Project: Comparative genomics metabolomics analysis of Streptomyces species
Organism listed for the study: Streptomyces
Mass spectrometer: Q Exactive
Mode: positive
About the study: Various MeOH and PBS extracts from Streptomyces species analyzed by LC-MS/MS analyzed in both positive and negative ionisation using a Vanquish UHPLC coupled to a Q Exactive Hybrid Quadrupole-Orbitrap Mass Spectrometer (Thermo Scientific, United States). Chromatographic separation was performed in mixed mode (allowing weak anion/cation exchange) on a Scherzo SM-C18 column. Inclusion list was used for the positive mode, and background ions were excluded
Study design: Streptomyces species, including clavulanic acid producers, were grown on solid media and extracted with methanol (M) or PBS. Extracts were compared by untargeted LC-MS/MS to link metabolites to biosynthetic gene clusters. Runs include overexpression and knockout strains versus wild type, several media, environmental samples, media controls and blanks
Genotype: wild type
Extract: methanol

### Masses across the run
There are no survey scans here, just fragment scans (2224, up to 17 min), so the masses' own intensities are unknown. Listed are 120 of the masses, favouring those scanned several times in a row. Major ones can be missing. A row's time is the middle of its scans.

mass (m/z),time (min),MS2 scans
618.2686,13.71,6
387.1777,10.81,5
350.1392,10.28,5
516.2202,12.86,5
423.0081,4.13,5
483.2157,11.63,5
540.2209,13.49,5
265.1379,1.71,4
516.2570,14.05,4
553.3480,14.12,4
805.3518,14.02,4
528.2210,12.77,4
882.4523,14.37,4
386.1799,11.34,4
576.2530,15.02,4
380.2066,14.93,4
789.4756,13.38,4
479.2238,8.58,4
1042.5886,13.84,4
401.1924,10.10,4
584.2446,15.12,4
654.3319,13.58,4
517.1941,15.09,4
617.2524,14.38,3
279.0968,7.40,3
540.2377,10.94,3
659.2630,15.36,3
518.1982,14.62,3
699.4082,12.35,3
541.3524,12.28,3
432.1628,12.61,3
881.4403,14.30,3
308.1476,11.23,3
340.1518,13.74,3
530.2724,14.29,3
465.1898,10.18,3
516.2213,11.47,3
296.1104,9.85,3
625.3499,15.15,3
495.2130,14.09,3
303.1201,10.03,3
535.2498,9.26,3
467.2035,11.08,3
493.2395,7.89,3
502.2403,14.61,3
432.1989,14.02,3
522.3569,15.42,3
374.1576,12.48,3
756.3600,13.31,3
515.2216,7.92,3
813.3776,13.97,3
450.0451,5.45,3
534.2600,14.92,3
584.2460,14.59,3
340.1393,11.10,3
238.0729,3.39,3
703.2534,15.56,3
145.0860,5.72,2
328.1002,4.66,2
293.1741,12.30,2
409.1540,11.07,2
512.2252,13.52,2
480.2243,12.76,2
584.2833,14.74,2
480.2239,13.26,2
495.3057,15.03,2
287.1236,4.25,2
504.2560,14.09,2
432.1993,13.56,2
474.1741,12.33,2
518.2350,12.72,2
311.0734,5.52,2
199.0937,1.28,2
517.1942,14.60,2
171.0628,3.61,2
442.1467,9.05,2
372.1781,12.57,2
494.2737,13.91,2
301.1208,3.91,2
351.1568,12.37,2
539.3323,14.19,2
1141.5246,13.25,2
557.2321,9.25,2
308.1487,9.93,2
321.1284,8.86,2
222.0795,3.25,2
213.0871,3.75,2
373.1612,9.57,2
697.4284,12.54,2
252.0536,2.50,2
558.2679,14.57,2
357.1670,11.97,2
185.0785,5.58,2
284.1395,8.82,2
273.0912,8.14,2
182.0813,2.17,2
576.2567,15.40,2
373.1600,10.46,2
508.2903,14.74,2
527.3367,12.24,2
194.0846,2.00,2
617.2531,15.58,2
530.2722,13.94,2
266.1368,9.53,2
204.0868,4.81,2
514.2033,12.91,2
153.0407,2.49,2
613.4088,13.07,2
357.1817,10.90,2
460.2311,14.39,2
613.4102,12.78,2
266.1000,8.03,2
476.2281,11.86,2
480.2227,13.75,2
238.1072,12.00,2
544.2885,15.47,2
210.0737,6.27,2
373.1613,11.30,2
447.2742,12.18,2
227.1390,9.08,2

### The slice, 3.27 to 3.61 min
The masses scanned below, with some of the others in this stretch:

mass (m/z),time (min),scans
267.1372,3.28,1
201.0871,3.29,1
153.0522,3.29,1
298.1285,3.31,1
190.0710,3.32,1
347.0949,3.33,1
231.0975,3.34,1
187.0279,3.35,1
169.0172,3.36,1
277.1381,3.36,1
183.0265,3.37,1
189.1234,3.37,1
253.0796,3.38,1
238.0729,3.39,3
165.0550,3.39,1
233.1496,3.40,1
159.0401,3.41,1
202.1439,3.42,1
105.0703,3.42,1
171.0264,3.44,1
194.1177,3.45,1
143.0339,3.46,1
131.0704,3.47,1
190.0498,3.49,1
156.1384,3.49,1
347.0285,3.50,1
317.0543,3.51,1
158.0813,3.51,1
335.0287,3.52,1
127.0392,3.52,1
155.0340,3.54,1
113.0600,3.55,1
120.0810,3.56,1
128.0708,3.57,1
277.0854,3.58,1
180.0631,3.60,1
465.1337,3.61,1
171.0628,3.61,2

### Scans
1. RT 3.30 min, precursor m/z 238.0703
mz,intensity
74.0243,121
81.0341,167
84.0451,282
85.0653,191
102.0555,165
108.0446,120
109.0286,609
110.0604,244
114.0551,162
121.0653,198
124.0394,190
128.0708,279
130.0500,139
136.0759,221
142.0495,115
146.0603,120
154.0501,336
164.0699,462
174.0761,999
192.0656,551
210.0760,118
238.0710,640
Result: Mass differences fit CO to 210.0760, CH2O2 to 192.0656, C2H2O3 to 164.0699, C5H7NO3 to 109.0286. Candidate ion formulas, none certain: C11H12NO5+ 0.90. Top candidate: [M+H]+ of C11H11NO5. If C11H12NO5+: peaks explained: 210.0760 C10H12NO4+, 192.0656 C10H10NO3+, 154.0501 C7H8NO3+, 146.0603 C9H8NO+, 142.0495 C6H8NO3+, 136.0759 C8H10NO+, 130.0500 C5H8NO3+, 124.0394 C6H6NO2+, 121.0653 C8H9O+, 114.0551 C5H8NO2+, 110.0604 C6H8NO+, 109.0286 C6H5O2+, 108.0446 C6H6NO+, 102.0555 C4H8NO2+, 85.0653 C5H9O+, 84.0451 C4H6NO+, 81.0341 C5H5O+, 74.0243 C2H4NO2+. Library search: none.

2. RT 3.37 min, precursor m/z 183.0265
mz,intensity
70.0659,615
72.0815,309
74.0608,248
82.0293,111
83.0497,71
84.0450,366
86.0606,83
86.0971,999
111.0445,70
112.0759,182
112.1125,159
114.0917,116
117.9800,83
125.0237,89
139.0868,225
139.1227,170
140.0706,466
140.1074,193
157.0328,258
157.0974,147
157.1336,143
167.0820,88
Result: By mass alone: 111.0445 C6H7O2+, 83.0497 C5H7O+. No confident formula. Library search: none.

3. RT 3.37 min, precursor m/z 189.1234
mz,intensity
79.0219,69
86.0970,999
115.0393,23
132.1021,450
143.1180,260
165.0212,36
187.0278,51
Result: Ion C8H17N2O3+, likely [M+H]+ of C8H16N2O3; structure open. Estimated probability 0.97. Class: Carboxylic acids and derivatives.
Possible structures for C8H16N2O3 [M+H]+ (probability): Gly-Ile, CCC(C)C(NC(=O)CN)C(=O)O 0.15; Gly-Leu, CC(C)CC(NC(=O)CN)C(=O)O 0.12; not listed 0.73
Peak assignments: 86.0970 C5H12N+; 132.1021 C6H14NO2+ loss of C2H3NO; 143.1180 C7H15N2O+ loss of CH2O2

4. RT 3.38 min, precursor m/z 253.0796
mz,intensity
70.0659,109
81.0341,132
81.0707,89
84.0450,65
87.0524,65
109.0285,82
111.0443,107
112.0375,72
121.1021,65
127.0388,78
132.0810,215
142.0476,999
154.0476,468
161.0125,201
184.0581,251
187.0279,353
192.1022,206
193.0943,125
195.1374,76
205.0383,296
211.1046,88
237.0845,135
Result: Tentative composition C9H14N2NaO5+. Estimated probability 0.81.
Peak assignments: 70.0659 C4H8N+; 81.0341 C5H5O+; 81.0707 C6H9+; 84.0450 C4H6NO+; 109.0285 C6H5O2+; 111.0443 C6H7O2+; 112.0375 C3H7NNaO2+; 121.1021 C9H13+; 127.0388 C6H7O3+; 132.0810 C9H10N+; 142.0476 C4H9NNaO3+; 154.0476 C5H9NNaO3+ loss of C4H5NO2; 184.0581 C6H11NNaO4+ loss of C3H3NO

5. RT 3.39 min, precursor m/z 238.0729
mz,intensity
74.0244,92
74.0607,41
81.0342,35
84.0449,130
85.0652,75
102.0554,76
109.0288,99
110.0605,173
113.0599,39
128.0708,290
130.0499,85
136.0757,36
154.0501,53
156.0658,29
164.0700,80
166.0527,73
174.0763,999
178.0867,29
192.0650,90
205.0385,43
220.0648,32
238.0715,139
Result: Ion formula C11H12NO5+; adduct and structure open.

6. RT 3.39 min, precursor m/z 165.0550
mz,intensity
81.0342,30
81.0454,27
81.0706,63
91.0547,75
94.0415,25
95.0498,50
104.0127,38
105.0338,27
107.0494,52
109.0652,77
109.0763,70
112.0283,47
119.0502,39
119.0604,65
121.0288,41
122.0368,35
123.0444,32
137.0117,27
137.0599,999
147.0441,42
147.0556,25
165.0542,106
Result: Ion formula C9H9O3+; adduct and structure open. Estimated probability 1.00.
Peak assignments: 81.0706 C6H9+ loss of C3O3; 91.0547 C7H7+ loss of C2H2O3; 95.0498 C6H7O+ loss of C3H2O2; 107.0494 C7H7O+ loss of C2H2O2; 109.0652 C7H9O+ loss of C2O2; 121.0288 C7H5O2+ loss of C2H4O; 137.0599 C8H9O2+ loss of CO; 147.0441 C9H7O2+ loss of H2O; 165.0542 C9H9O3+ (precursor)

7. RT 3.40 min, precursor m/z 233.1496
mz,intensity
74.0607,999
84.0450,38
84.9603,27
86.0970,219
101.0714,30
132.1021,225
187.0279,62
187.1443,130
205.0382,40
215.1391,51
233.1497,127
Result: Ion C10H21N2O4+, likely [M+H]+ of C10H20N2O4; structure open. Estimated probability 0.98.
Peak assignments: 74.0607 C3H8NO+; 86.0970 C5H12N+; 132.1021 C6H14NO2+; 187.1443 C9H19N2O2+ loss of CH2O2; 215.1391 C10H19N2O3+ loss of H2O; 233.1497 C10H21N2O4+ (precursor)

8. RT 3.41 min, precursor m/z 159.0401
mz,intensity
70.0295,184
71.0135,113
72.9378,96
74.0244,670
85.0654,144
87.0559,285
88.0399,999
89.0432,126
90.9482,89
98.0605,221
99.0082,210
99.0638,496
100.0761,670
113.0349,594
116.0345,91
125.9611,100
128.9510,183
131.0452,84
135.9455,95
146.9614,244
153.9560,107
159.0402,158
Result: Tentative composition C5H7N2O4+. This spectrum alone may not be enough to confirm it. Estimated probability 0.82.
Possible structures for C5H6N2O4 [M+H]+ (probability): Dihydroorotic acid, O=C(O)C1CC(O)=NC(O)=N1 0.47; not listed 0.53
Peak assignments: 70.0295 C3H4NO+ loss of C2H3NO3; 71.0135 C3H3O2+ loss of C2H4N2O2; 74.0244 C2H4NO2+ loss of C3H3NO2; 87.0559 C3H7N2O+ loss of C2O3; 88.0399 C3H6NO2+ loss of C2HNO2; 99.0082 C4H3O3+ loss of CH4N2O; 113.0349 C4H5N2O2+ loss of CH2O2; 116.0345 C4H6NO3+ loss of HNCO; 131.0452 C4H7N2O3+ loss of CO; 159.0402 C5H7N2O4+ (precursor)

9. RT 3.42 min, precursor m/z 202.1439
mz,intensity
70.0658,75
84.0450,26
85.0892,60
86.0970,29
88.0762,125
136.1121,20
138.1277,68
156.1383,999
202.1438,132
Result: Ion C10H20NO3+, likely [M+H]+ of C10H19NO3; structure open. Estimated probability 0.99. Class: Carboxylic acids and derivatives.
Possible structures for C10H19NO3 [M+H]+ (probability): CC(=O)C(C)NC(CC(C)C)C(=O)O (in silico) 0.08; CCC(C)C(NC(C)C(C)=O)C(=O)O (in silico) 0.07; not listed 0.85
Peak assignments: 70.0658 C4H8N+; 88.0762 C4H10NO+; 138.1277 C9H16N+ loss of CH2O2 + H2O; 156.1383 C9H18NO+ loss of CH2O2; 202.1438 C10H20NO3+ (precursor)

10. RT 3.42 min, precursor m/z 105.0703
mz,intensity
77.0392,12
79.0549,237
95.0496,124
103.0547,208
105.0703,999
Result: Ion formula C8H9+; adduct and structure open.

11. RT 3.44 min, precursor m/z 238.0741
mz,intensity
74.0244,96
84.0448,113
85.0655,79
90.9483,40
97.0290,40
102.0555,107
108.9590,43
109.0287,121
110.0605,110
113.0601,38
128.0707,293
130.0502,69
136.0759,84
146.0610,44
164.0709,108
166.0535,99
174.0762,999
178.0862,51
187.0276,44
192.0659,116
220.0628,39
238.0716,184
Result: Tentative composition C8H16NO5S+. This spectrum alone may not be enough to confirm it. Estimated probability 0.68.
Possible structures for C8H15NO5S [M+H]+ (probability): CC(O)C(=O)NC(CCS(C)=O)C(=O)O (in silico) 0.12; not listed 0.88
Peak assignments: 74.0244 C2H4NO2+; 84.0448 C4H6NO+; 85.0655 C5H9O+; 102.0555 C4H8NO2+; 108.9590 CHO4S+; 109.0287 C6H5O2+; 110.0605 C6H8NO+; 128.0707 C6H10NO2+; 130.0502 C5H8NO3+; 136.0759 C8H10NO+; 166.0535 C5H12NO3S+ loss of C3H4O2; 174.0762 C7H12NO4+ loss of CH4OS

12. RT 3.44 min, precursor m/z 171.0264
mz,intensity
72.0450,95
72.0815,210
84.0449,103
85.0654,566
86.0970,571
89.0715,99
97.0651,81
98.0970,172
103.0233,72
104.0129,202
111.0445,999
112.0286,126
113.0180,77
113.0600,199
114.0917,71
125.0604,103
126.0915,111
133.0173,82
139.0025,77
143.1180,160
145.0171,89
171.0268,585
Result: No confident formula. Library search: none.

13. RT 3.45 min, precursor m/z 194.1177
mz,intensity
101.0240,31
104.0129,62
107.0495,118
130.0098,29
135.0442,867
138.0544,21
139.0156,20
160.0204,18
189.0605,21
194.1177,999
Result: Ion formula C11H16NO2+; adduct and structure open. Estimated probability 0.99.
Peak assignments: 107.0495 C7H7O+ loss of C4H9NO; 135.0442 C8H7O2+ loss of C3H9N; 194.1177 C11H16NO2+ (precursor)

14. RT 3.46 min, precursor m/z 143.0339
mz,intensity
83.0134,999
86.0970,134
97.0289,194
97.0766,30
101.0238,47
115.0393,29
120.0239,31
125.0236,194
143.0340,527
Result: Formula only (level 4): ion C6H7O4+; adduct uncertain.
Peak assignments: 83.0134 C4H3O2+ loss of C2H4O2; 97.0289 C5H5O2+ loss of CH2O2; 101.0238 C4H5O3+ loss of C2H2O; 125.0236 C6H5O3+ loss of H2O; 143.0340 C6H7O4+ (precursor)

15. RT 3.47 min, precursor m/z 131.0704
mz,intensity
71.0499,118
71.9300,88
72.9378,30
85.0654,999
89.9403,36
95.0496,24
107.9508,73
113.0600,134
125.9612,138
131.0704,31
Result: Ion C6H11O3+, likely [M+H]+ of C6H10O3; structure open. Estimated probability 0.88.
Peak assignments: 71.0499 C4H7O+ loss of C2H4O2; 85.0654 C5H9O+ loss of CH2O2; 113.0600 C6H9O2+ loss of H2O; 131.0704 C6H11O3+ (precursor)

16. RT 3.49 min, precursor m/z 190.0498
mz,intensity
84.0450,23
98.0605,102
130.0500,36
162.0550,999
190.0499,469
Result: [M+H]+ of C10H7NO3, probably Kynurenic acid, O=C(O)c1cc(=O)c2ccccc2[nH]1. Estimated probability 0.79.
Possible structures for C10H7NO3 [M+H]+ (probability): Kynurenic acid, O=C(O)c1cc(=O)c2ccccc2[nH]1 0.79; 8-hydroxy-2-quinolinecarboxylic acid, O=C(O)c1ccc2cccc(O)c2n1 0.03; not listed 0.18
Peak assignments: 162.0550 C9H8NO2+ loss of CO; 190.0499 C10H8NO3+ (precursor)

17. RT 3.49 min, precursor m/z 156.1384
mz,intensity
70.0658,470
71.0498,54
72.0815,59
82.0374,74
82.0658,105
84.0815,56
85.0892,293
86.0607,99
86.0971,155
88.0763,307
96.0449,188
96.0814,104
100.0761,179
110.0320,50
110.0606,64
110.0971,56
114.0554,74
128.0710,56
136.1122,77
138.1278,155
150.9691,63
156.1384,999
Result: Ion C9H18NO+, likely [M+H]+ of C9H17NO; structure open. Estimated probability 0.73.
Peak assignments: 70.0658 C4H8N+ loss of C5H10O; 71.0498 C4H7O+ loss of C5H11N; 72.0815 C4H10N+ loss of C5H8O; 82.0658 C5H8N+ loss of C4H10O; 84.0815 C5H10N+ loss of C4H8O; 86.0607 C4H8NO+ loss of C5H10; 86.0971 C5H12N+ loss of C4H6O; 88.0763 C4H10NO+ loss of C5H8; 96.0814 C6H10N+ loss of C3H8O; 100.0761 C5H10NO+ loss of C4H8; 110.0971 C7H12N+ loss of C2H6O; 138.1278 C9H16N+ loss of H2O; 156.1384 C9H18NO+ (precursor)

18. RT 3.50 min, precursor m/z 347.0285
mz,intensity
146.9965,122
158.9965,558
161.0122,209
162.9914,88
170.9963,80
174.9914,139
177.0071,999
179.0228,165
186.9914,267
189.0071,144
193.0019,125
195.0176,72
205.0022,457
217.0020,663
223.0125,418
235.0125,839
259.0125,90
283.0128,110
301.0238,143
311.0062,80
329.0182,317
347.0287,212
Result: Reads as metal adduct ion. Estimated probability 0.77.

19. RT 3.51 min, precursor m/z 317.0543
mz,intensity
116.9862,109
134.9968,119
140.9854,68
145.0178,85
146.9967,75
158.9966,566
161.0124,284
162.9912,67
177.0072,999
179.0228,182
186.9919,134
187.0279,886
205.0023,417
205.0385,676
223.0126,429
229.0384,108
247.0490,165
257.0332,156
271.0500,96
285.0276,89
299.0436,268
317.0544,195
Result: Mass differences fit H2O to 299.0436, C2H4O2 to 257.0332. No confident formula. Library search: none.

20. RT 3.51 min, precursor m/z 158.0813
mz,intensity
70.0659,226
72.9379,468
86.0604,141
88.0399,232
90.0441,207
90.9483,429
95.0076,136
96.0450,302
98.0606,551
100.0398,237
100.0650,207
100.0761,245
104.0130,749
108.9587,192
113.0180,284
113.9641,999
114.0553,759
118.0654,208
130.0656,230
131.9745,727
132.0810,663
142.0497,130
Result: Tentative composition C7H12NO3+. Some main peaks are unassigned, so the spectrum may be mixed.

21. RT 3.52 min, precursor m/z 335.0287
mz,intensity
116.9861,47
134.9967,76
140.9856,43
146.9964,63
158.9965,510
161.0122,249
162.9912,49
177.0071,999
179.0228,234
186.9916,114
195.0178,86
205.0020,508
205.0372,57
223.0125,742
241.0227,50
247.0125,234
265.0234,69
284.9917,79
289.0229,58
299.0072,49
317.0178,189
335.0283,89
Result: Reads as metal adduct ion. Estimated probability 0.62.

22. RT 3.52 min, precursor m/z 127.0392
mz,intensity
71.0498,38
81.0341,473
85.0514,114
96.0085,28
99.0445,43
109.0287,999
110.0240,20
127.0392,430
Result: Ion formula C6H7O3+; adduct and structure open. May be an in-source fragment. Estimated probability 1.00.
Peak assignments: 81.0341 C5H5O+ loss of CH2O2; 99.0445 C5H7O2+ loss of CO; 109.0287 C6H5O2+ loss of H2O; 127.0392 C6H7O3+ (precursor)

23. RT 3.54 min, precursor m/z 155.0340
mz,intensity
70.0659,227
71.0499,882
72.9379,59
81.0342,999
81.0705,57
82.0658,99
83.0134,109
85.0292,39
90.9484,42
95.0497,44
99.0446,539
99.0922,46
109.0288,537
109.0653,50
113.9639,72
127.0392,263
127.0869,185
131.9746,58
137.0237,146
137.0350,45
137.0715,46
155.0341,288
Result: Mass differences fit H2O to 137.0237, CO to 127.0392, CH2O2 to 109.0288, C2H2O3 to 81.0342. By mass alone: 127.0392 C6H7O3+, 109.0288 C6H5O2+, 99.0446 C5H7O2+, 83.0134 C4H3O2+, 81.0342 C5H5O+. No confident formula. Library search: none.

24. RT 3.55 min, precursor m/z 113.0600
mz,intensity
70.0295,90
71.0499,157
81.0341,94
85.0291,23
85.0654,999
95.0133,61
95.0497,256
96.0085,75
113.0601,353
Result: Ion C6H9O2+, likely [M+H]+ of C6H8O2; structure open. Estimated probability 0.86.
Peak assignments: 71.0499 C4H7O+ loss of C2H2O; 81.0341 C5H5O+ loss of CH4O; 85.0654 C5H9O+ loss of CO; 95.0497 C6H7O+ loss of H2O; 113.0601 C6H9O2+ (precursor)

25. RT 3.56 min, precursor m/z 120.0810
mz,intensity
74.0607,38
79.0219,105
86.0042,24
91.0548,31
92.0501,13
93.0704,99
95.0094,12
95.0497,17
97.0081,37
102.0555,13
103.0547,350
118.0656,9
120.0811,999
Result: Ion formula C8H10N+; adduct and structure open. Estimated probability 1.00.
Peak assignments: 91.0548 C7H7+ loss of CH3N; 93.0704 C7H9+ loss of HCN; 103.0547 C8H7+ loss of NH3; 120.0811 C8H10N+ (precursor)

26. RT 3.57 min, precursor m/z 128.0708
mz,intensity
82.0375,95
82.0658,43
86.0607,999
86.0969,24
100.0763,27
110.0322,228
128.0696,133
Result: Ion formula C6H10NO2+; adduct and structure open. Estimated probability 0.98.
Peak assignments: 82.0658 C5H8N+ loss of CH2O2; 86.0607 C4H8NO+ loss of C2H2O; 128.0696 C6H10NO2+ (precursor)

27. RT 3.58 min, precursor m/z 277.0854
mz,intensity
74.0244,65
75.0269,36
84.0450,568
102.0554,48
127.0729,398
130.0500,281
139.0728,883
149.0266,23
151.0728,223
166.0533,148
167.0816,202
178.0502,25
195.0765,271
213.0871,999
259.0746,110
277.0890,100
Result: Ion formula C10H17N2O5S+; adduct and structure open. Estimated probability 1.00. Class: Carboxylic acids and derivatives.
Peak assignments: 74.0244 C2H4NO2+; 84.0450 C4H6NO+; 102.0554 C4H8NO2+; 130.0500 C5H8NO3+; 166.0533 C5H12NO3S+; 167.0816 C8H11N2O2+; 195.0765 C9H11N2O3+; 213.0871 C9H13N2O4+ loss of CH4OS; 259.0746 C10H15N2O4S+ loss of H2O; 277.0890 C10H17N2O5S+ (precursor)

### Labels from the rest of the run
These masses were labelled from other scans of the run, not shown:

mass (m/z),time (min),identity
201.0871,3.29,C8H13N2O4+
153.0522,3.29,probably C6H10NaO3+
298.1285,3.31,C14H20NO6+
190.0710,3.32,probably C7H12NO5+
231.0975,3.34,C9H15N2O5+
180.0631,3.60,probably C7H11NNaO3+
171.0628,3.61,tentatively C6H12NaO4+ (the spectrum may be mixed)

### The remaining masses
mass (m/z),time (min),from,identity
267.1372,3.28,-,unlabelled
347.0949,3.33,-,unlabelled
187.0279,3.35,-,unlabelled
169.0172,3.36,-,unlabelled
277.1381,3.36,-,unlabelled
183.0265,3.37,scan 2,unlabelled
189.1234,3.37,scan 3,probably C8H16N2O3 [M+H]+
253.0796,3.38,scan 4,tentatively C9H14N2NaO5+
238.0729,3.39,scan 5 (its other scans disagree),probably C11H12NO5+
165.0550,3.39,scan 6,C9H9O3+
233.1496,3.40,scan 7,probably C10H20N2O4 [M+H]+
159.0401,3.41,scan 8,tentatively C5H7N2O4+
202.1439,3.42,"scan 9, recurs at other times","probably C10H19NO3 [M+H]+ (perhaps background, or a peak's tail)"
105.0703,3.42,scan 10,probably C8H9+
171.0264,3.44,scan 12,unlabelled
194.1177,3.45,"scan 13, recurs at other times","C11H16NO2+ (perhaps background, or a peak's tail)"
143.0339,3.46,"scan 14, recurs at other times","C6H7O4+ (perhaps background, or a peak's tail)"
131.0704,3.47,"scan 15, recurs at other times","probably C6H10O3 [M+H]+ (perhaps background, or a peak's tail)"
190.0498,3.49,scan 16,"likely Kynurenic acid, C10H7NO3 [M+H]+"
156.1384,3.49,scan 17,probably C9H17NO [M+H]+
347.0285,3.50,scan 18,probably a metal adduct ion
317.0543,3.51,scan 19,unlabelled
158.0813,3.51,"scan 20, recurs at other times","tentatively C7H12NO3+ (the spectrum may be mixed) (perhaps background, or a peak's tail)"
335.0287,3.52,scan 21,probably a metal adduct ion
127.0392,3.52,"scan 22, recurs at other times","C6H7O3+ (perhaps background, or a peak's tail)"
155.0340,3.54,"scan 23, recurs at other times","unlabelled (perhaps background, or a peak's tail)"
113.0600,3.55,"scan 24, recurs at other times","probably C6H8O2 [M+H]+ (perhaps background, or a peak's tail)"
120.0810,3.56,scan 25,C8H10N+
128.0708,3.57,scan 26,C6H10NO2+
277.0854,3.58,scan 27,C10H17N2O5S+
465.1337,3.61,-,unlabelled